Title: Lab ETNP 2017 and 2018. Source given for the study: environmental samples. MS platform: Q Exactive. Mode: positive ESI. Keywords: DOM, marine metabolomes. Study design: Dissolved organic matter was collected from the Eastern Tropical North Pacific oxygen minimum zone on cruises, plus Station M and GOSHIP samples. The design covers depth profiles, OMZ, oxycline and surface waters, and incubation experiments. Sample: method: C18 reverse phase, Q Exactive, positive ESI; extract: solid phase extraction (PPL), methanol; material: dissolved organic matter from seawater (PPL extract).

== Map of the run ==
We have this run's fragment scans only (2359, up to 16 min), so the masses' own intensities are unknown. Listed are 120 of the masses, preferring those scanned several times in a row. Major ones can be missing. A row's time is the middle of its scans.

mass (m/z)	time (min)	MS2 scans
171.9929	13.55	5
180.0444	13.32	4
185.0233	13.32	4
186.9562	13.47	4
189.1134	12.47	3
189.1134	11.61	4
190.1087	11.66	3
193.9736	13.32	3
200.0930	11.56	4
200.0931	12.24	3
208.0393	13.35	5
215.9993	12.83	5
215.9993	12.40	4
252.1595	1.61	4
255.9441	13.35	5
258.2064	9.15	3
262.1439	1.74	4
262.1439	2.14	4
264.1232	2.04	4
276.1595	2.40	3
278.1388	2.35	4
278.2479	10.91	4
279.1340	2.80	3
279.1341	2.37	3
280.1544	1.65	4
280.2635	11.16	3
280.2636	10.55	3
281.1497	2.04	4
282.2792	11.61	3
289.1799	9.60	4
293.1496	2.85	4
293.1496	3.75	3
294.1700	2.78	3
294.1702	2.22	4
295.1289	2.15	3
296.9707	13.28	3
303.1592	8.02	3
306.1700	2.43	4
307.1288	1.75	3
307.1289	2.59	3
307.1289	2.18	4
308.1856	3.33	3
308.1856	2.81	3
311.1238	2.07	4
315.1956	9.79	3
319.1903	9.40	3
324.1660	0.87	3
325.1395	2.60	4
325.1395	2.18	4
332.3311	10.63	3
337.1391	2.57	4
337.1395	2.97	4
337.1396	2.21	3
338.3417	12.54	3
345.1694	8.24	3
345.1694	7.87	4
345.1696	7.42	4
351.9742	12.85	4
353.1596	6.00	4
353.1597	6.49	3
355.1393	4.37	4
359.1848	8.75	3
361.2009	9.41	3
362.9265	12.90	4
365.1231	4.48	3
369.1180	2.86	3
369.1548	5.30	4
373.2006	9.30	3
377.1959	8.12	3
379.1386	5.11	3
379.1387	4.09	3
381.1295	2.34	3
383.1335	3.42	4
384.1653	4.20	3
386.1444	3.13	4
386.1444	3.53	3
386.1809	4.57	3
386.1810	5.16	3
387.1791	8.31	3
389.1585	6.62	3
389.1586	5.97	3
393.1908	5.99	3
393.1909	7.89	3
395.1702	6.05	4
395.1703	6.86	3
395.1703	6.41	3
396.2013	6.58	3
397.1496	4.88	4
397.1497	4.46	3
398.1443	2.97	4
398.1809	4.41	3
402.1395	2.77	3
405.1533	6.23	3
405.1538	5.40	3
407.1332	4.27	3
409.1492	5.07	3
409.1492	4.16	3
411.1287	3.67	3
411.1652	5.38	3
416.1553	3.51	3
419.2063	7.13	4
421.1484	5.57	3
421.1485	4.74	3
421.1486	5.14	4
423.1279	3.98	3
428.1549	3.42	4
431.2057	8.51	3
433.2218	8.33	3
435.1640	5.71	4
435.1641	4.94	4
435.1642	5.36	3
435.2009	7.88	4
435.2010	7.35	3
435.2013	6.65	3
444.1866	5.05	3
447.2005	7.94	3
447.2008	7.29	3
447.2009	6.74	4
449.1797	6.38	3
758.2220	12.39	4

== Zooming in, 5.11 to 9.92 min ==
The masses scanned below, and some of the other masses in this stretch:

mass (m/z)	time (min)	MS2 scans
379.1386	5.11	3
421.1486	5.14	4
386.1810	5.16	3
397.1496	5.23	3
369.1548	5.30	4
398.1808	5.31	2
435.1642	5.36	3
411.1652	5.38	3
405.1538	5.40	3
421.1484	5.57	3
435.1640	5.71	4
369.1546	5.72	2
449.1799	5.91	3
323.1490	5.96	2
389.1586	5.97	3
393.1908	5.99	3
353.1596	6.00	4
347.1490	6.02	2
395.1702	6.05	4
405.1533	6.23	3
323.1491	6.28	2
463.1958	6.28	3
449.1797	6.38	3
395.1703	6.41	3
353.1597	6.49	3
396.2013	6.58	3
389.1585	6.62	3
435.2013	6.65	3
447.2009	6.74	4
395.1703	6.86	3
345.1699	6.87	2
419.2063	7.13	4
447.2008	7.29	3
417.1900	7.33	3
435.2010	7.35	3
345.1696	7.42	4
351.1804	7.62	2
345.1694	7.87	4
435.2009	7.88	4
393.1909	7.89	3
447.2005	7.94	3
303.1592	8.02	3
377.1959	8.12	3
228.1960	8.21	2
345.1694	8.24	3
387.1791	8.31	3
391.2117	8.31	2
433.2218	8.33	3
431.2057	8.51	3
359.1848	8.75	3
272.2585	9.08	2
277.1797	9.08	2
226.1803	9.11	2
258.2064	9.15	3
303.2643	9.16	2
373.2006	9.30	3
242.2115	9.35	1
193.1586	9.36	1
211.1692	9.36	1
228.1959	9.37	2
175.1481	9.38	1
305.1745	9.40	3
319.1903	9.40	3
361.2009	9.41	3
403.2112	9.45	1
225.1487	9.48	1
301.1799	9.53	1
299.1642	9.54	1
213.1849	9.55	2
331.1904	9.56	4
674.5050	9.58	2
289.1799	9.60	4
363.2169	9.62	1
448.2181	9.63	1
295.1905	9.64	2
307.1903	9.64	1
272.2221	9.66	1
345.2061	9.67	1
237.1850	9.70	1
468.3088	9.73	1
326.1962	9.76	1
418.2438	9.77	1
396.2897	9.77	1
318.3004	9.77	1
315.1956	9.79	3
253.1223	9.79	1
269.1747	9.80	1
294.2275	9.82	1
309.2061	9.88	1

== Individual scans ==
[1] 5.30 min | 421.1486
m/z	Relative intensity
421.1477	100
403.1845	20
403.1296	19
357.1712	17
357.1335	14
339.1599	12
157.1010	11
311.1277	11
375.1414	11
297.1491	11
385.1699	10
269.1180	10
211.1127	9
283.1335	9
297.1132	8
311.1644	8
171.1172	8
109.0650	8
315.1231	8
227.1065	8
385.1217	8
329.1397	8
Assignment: Fragment formulas: 357.1335 C20H21O6+, 311.1277 C19H19O4+, 297.1491 C19H21O3+, 269.1180 C17H17O3+, 211.1127 C15H15O+, 157.1010 C12H13+. The ion is C21H25O9+. (p = 0.90)

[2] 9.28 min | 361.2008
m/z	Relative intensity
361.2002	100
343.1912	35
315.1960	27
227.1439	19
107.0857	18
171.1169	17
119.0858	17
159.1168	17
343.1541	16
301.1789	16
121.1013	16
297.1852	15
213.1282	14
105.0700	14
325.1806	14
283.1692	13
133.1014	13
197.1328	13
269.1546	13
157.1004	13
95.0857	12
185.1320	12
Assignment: Fragment formulas: 343.1912 C21H27O4+, 315.1960 C20H27O3+, 227.1439 C16H19O+, 107.0857 C8H11+. The ion is C21H29O5+. (p = 1.00)

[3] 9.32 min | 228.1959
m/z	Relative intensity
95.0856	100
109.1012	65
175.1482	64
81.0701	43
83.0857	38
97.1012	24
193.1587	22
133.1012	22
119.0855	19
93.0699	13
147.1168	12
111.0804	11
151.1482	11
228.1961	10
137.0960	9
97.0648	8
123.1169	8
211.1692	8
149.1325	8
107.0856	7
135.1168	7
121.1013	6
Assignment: Fragments: 175.1482 C13H19+, 109.1012 C8H13+, 95.0856 C7H11+, 81.0701 C6H9+. The ion is C13H26NO2+. (p = 1.00) Likely class: Fatty Acyls.

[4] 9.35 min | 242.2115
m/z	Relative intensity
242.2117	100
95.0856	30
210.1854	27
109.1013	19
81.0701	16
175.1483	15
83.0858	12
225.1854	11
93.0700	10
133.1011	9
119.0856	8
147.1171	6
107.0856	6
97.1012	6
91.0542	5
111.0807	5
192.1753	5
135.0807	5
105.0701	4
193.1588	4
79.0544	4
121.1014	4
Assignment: The ion is C14H28NO2+. (p = 1.00)

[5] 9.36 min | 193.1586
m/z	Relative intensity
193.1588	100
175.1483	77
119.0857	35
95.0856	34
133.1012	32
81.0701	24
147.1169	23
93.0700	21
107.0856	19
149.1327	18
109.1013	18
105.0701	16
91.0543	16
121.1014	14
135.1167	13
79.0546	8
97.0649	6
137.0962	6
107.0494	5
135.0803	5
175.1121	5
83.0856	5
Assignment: Fragment formulas: 175.1483 C13H19+, 119.0857 C9H11+. The ion is C13H21O+. Possibly formed in the source. (p = 1.00)

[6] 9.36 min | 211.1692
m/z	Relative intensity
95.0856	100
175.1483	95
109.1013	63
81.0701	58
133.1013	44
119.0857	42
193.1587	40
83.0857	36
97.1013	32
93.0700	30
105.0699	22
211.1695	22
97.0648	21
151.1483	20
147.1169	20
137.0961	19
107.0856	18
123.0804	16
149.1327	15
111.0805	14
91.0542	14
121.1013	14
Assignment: Assigned ions: 175.1483 C13H19+, 109.1013 C8H13+, 95.0856 C7H11+. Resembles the [M+H-H2O]+ spectrum of 3-hydroxylauric acid (CCCCCCCCCC(O)CC(=O)O, m/z 199.1693); the precursor differs by +C. Ion formula C13H23O2+. The scaffold is a hypothesis.

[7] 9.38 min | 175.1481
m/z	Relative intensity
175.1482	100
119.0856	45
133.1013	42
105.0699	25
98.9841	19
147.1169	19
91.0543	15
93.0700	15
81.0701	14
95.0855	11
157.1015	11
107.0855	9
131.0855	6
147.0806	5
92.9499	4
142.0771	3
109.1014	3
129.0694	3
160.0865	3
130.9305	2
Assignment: The ion is C13H19+. (p = 0.98)

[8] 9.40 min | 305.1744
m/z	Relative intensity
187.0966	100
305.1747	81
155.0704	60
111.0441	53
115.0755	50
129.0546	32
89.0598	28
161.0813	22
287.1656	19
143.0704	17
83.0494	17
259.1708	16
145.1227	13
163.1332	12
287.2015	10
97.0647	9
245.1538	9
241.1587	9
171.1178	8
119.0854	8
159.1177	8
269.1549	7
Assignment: Assigned product ions: 187.0966 C9H15O4+, 155.0704 C8H11O3+, 111.0441 C6H7O2+. Ion formula probably C18H25O4+. (p = 0.79)

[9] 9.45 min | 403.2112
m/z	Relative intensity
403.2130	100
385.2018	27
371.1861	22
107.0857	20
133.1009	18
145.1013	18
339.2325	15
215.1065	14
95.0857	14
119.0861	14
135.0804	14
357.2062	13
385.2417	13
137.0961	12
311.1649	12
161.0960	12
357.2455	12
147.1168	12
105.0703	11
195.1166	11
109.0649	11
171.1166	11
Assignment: Assigned product ions: 385.2018 C23H29O5+, 371.1861 C22H27O5+, 107.0857 C8H11+. The ion is C23H31O6+. (p = 0.98)

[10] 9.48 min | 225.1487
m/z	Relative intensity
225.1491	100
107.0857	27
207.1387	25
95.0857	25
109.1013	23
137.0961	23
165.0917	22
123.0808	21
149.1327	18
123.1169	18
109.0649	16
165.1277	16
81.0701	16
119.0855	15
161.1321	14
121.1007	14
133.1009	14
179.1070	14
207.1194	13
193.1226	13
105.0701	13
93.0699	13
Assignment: Assigned ions: 207.1387 C13H19O2+, 109.1013 C8H13+, 107.0857 C8H11+, 95.0857 C7H11+. The ion is C13H21O3+. (p = 1.00)

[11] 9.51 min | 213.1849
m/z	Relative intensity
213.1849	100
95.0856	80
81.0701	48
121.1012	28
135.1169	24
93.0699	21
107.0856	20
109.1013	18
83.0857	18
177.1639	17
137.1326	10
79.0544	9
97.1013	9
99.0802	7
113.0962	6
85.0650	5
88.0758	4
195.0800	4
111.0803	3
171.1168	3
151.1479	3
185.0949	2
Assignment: Assigned product ions: 135.1169 C10H15+, 95.0856 C7H11+, 81.0701 C6H9+. Ion C13H25O2+, likely [M+H]+ of C13H24O2; structure open. (p = 0.91)

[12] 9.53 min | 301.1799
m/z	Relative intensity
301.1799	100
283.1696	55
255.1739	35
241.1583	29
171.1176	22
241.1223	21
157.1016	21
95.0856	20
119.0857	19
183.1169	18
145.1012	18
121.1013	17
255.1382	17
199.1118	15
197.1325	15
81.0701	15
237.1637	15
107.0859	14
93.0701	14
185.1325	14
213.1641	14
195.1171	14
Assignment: Fragment formulas: 283.1696 C19H23O2+, 255.1739 C18H23O+, 241.1583 C17H21O+, 171.1176 C13H15+. The ion is C19H25O3+. (p = 1.00)

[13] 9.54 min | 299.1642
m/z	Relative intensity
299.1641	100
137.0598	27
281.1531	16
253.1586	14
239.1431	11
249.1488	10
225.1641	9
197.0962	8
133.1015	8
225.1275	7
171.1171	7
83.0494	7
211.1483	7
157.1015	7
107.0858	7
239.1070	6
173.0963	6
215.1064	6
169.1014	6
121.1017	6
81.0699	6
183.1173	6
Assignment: Assigned product ions: 281.1531 C19H21O2+, 253.1586 C18H21O+, 249.1488 C15H21O3+, 239.1431 C17H19O+, 225.1641 C17H21+, 137.0598 C8H9O2+. The ion is C19H23O3+. (p = 1.00)

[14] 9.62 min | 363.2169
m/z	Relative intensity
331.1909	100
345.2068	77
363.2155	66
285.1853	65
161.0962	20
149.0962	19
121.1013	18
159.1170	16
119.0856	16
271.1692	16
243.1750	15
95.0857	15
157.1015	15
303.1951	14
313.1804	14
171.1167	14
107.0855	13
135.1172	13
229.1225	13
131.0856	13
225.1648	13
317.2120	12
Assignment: Assigned product ions: 345.2068 C21H29O4+, 331.1909 C20H27O4+, 285.1853 C19H25O2+, 161.0962 C11H13O+, 149.0962 C10H13O+, 121.1013 C9H13+. Ion C21H31O5+, likely [M+H]+ of C21H30O5; structure open. (p = 0.94)

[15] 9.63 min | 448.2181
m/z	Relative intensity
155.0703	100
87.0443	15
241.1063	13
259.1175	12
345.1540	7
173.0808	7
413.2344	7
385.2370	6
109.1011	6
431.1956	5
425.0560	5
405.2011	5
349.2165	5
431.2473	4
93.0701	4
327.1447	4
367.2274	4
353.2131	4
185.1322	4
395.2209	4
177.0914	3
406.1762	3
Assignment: Peaks explained: 345.1540 C16H25O8+, 259.1175 C12H19O6+, 241.1063 C12H17O5+, 173.0808 C8H13O4+, 155.0703 C8H11O3+, 87.0443 C4H7O2+. Ion C20H34NO10+, likely [M+NH4]+ of C20H30O10; structure open. (p = 0.95).
Structure candidates for C20H30O10 [M+NH4]+, most likely first: CC1CC(=O)OC(C)CC(=O)OC(C)CC(=O)OC(C)CC(=O)OC(C)CC(=O)O1 (0.44); not listed (0.56)

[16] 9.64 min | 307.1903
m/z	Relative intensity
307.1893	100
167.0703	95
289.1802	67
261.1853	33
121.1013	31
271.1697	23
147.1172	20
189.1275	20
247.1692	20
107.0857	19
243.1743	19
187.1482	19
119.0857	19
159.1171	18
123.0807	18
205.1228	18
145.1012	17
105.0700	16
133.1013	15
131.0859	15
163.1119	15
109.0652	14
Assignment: Fragments: 289.1802 C18H25O3+, 261.1853 C17H25O2+, 167.0703 C9H11O3+. The ion is C18H27O4+. (p = 1.00)

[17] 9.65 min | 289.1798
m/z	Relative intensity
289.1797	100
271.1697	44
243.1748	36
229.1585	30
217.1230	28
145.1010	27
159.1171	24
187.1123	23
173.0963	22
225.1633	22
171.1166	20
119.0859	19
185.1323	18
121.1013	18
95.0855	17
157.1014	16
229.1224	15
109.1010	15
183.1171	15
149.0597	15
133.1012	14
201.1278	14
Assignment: Assigned ions: 271.1697 C18H23O2+, 243.1748 C17H23O+, 229.1585 C16H21O+, 217.1230 C14H17O2+. The ion is C18H25O3+. (p = 0.99)

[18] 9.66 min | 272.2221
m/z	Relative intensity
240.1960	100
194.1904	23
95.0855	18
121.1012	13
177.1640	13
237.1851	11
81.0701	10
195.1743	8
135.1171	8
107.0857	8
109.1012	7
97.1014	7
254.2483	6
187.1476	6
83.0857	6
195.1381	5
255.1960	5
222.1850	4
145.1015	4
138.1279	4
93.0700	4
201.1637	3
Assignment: Fragment formulas: 240.1960 C14H26NO2+, 194.1904 C13H24N+. The ion is C15H30NO3+. (p = 1.00)

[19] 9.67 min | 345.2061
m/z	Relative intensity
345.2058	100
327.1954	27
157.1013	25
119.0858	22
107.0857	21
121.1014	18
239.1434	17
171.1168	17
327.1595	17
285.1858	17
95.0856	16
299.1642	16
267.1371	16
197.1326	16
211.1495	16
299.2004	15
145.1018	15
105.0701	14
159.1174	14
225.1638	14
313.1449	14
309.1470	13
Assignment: Appears at about the same time as scan 14, and together they fit one molecule, C21H30O5, as [M+H]+ there and [M+H-H2O]+ here. So this ion is probably C21H29O4+.

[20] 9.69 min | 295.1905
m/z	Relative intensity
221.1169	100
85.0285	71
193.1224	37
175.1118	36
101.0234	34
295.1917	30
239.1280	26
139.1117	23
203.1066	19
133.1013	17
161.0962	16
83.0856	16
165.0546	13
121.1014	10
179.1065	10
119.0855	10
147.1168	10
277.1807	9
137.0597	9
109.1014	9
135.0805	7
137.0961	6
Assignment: Fragment formulas: 239.1280 C13H19O4+, 221.1169 C13H17O3+, 193.1224 C12H17O2+, 175.1118 C12H15O+, 101.0234 C4H5O3+, 85.0285 C4H5O2+. Ion C17H27O4+, likely [M+H]+ of C17H26O4; structure open. (p = 0.85)

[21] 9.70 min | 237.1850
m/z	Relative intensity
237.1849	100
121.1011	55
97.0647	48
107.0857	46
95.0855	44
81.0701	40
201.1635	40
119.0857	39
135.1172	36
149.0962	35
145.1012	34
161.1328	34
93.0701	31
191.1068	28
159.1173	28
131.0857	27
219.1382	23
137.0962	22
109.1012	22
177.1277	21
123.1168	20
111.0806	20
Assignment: Fragments: 121.1011 C9H13+, 97.0647 C6H9O+. The ion is C15H25O2+. (p = 1.00)

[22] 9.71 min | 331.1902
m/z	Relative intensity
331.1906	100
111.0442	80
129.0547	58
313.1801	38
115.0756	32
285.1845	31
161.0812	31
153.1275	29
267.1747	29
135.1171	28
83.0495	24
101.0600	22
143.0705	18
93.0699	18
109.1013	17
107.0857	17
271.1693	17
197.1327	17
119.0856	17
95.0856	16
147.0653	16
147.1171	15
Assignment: Fragments: 313.1801 C20H25O3+, 129.0547 C6H9O3+, 111.0442 C6H7O2+. The ion is C20H27O4+. (p = 1.00)

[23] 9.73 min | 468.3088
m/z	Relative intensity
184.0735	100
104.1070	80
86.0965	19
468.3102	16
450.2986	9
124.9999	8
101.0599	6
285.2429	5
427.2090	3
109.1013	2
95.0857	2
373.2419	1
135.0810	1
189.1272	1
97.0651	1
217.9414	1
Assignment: Peaks explained: 184.0735 C5H15NO4P+, 104.1070 C5H14NO+, 86.0965 C5H12N+. lysophosphatidylcholine; LPC 14:0; C22H46NO7P; [M+H]+. The spectrum gives chain length, not branching or attachment site.

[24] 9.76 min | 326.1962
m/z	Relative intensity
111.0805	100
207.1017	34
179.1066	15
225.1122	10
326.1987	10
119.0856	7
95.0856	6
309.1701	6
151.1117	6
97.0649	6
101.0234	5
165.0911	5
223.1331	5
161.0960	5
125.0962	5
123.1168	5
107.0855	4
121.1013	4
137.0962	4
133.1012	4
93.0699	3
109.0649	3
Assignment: Fragments: 225.1122 C12H17O4+, 207.1017 C12H15O3+, 179.1066 C11H15O2+, 119.0856 C9H11+, 111.0805 C7H11O+, 95.0856 C7H11+. Ion C17H28NO5+, likely [M+NH4]+ of C17H24O5; structure open. (p = 0.80)

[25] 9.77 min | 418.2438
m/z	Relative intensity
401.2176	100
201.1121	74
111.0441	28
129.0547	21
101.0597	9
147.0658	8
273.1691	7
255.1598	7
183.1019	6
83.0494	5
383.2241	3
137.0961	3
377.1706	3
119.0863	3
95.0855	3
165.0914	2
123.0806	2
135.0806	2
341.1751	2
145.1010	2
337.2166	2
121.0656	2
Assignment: Fragments: 401.2176 C20H33O8+, 201.1121 C10H17O4+, 147.0658 C6H11O4+, 129.0547 C6H9O3+, 111.0441 C6H7O2+, 101.0597 C5H9O2+. The ion is C20H36NO8+. (p = 1.00)

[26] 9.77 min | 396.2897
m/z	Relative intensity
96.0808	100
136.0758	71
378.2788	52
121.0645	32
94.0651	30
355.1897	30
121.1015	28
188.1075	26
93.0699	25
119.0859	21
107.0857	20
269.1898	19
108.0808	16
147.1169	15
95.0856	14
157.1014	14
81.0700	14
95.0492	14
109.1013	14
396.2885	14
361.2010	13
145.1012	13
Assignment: Fragment formulas: 378.2788 C26H36NO+, 136.0758 C8H10NO+, 121.0645 C8H9O+, 96.0808 C6H10N+. The ion is C26H38NO2+. (p = 0.99)

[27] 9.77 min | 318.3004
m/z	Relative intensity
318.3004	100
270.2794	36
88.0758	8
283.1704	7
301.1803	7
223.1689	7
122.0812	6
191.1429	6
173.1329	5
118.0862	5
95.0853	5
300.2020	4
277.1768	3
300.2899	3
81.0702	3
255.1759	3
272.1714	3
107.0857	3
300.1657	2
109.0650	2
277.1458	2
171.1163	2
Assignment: Assigned ions: 270.2794 C17H36NO+, 88.0758 C4H10NO+. The ion is C18H40NO3+. (p = 0.95)

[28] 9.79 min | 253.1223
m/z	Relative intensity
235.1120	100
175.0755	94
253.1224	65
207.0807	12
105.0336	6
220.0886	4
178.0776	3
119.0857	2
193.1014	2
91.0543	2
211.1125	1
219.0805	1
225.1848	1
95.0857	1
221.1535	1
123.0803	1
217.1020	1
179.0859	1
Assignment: Peaks explained: 235.1120 C17H15O+, 207.0807 C15H11O+, 175.0755 C11H11O2+. Ion C17H17O2+, likely [M+H]+ of C17H16O2; structure open. (p = 0.99)

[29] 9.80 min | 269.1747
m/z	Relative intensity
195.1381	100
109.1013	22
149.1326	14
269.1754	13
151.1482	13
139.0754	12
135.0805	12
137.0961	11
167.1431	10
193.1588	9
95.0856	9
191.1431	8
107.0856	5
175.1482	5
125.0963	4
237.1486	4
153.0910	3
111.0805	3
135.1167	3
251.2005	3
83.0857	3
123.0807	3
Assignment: Peaks explained: 195.1381 C12H19O2+, 151.1482 C11H19+, 149.1326 C11H17+, 109.1013 C8H13+. Ion C15H25O4+, likely [M+H]+ of C15H24O4; structure open. (p = 0.91)

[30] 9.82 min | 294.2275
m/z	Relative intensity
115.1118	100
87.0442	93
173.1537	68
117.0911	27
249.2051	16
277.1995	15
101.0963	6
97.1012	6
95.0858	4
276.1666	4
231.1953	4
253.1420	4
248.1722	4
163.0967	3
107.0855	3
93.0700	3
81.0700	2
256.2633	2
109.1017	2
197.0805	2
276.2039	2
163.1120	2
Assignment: Assigned product ions: 115.1118 C7H15O+, 87.0442 C4H7O2+. Ion C14H32NO5+, likely [M+NH4]+ of C14H28O5; structure open. (p = 0.96).
Structure candidates for C14H28O5 [M+NH4]+, most likely first: 2-[2-(2-butoxypropoxy)propoxy]propyl formate, CCCCOC(C)COC(C)COC(C)COC=O (0.09); CCCCOCC(C)OCC(C)OCC(C)OC=O (in silico) (0.07); CCCCOCCCOCCCOCCCOC=O (in silico) (0.03); 2-[2-(2-butan-2-yloxypropoxy)propoxy]propyl formate, CCC(C)OC(C)COC(C)COC(C)COC=O (0.03); not listed (0.78)

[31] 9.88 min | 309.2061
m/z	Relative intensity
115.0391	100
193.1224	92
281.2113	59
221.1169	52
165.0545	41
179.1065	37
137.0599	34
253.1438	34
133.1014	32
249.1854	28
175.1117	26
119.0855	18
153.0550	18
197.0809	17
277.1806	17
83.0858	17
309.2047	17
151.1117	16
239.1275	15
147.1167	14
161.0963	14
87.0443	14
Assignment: Assigned ions: 193.1224 C12H17O2+, 115.0391 C5H7O3+. The ion is C18H29O4+. (p = 1.00)

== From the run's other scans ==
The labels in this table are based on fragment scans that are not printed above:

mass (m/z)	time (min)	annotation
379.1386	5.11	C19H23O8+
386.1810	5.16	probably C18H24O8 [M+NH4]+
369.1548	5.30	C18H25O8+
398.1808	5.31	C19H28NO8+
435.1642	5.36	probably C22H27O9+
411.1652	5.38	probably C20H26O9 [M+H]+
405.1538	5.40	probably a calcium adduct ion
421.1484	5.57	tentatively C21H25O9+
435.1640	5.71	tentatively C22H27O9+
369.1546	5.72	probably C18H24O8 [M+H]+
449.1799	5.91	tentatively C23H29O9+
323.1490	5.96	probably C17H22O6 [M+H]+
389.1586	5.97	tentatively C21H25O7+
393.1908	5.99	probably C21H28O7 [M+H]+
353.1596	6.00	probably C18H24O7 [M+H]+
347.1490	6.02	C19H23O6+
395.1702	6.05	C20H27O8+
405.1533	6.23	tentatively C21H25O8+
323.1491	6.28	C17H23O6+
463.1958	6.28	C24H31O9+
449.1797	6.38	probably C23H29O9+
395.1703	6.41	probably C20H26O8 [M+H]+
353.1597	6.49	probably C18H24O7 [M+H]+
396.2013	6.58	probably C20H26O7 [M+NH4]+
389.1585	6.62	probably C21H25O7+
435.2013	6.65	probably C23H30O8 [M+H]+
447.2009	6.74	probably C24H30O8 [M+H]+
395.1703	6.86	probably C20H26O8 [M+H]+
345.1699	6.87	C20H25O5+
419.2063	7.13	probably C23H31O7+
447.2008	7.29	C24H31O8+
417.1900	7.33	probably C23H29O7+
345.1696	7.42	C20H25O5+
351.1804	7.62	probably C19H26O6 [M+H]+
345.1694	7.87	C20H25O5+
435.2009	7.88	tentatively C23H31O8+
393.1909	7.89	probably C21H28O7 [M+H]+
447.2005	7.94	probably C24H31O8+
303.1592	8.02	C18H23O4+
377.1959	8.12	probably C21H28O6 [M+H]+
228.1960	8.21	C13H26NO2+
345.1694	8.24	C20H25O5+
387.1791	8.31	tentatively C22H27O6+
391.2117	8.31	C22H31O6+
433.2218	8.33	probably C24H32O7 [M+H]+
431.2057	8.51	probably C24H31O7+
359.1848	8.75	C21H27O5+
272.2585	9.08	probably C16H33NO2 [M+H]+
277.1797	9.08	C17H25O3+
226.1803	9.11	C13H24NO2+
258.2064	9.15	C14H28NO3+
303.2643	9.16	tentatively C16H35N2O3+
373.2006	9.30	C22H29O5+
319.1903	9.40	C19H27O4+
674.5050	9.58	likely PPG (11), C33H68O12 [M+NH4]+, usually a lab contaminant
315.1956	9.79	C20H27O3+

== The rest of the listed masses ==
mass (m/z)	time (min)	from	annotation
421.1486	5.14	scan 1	C21H25O9+
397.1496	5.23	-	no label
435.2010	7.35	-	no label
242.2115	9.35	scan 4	C14H28NO2+
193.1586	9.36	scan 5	C13H21O+
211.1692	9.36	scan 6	C13H23O2+
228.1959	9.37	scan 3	C13H26NO2+
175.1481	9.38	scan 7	C13H19+
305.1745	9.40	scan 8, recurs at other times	tentatively C18H25O4+ (perhaps background, or a peak's tail)
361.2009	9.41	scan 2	C21H29O5+
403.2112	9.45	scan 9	C23H31O6+
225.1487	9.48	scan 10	C13H21O3+
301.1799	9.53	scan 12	C19H25O3+
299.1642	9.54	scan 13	C19H23O3+
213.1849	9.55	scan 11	probably C13H24O2 [M+H]+
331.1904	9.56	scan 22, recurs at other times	C20H27O4+ (perhaps background, or a peak's tail)
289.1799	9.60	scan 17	C18H25O3+
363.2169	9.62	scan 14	probably C21H30O5 [M+H]+
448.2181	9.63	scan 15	probably C20H30O10 [M+NH4]+
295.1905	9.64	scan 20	probably C17H26O4 [M+H]+
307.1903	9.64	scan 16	C18H27O4+
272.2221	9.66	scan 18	C15H30NO3+
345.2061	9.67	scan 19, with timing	probably [M+H-H2O]+ of the molecule that gives 363.2169 (C21H30O5)
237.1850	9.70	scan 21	C15H25O2+
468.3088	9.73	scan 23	LPC 14:0, C22H46NO7P [M+H]+
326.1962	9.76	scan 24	probably C17H24O5 [M+NH4]+
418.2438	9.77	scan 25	C20H36NO8+
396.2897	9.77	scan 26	C26H38NO2+
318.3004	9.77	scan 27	C18H40NO3+
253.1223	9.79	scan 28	probably C17H16O2 [M+H]+
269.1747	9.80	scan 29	probably C15H24O4 [M+H]+
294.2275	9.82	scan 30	probably C14H28O5 [M+NH4]+
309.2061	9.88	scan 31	C18H29O4+

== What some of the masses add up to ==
- At 9.62 min, 2 masses probably come from one molecule, C21H30O5: 363.2169 [M+H]+ and 345.2061 [M+H-H2O]+.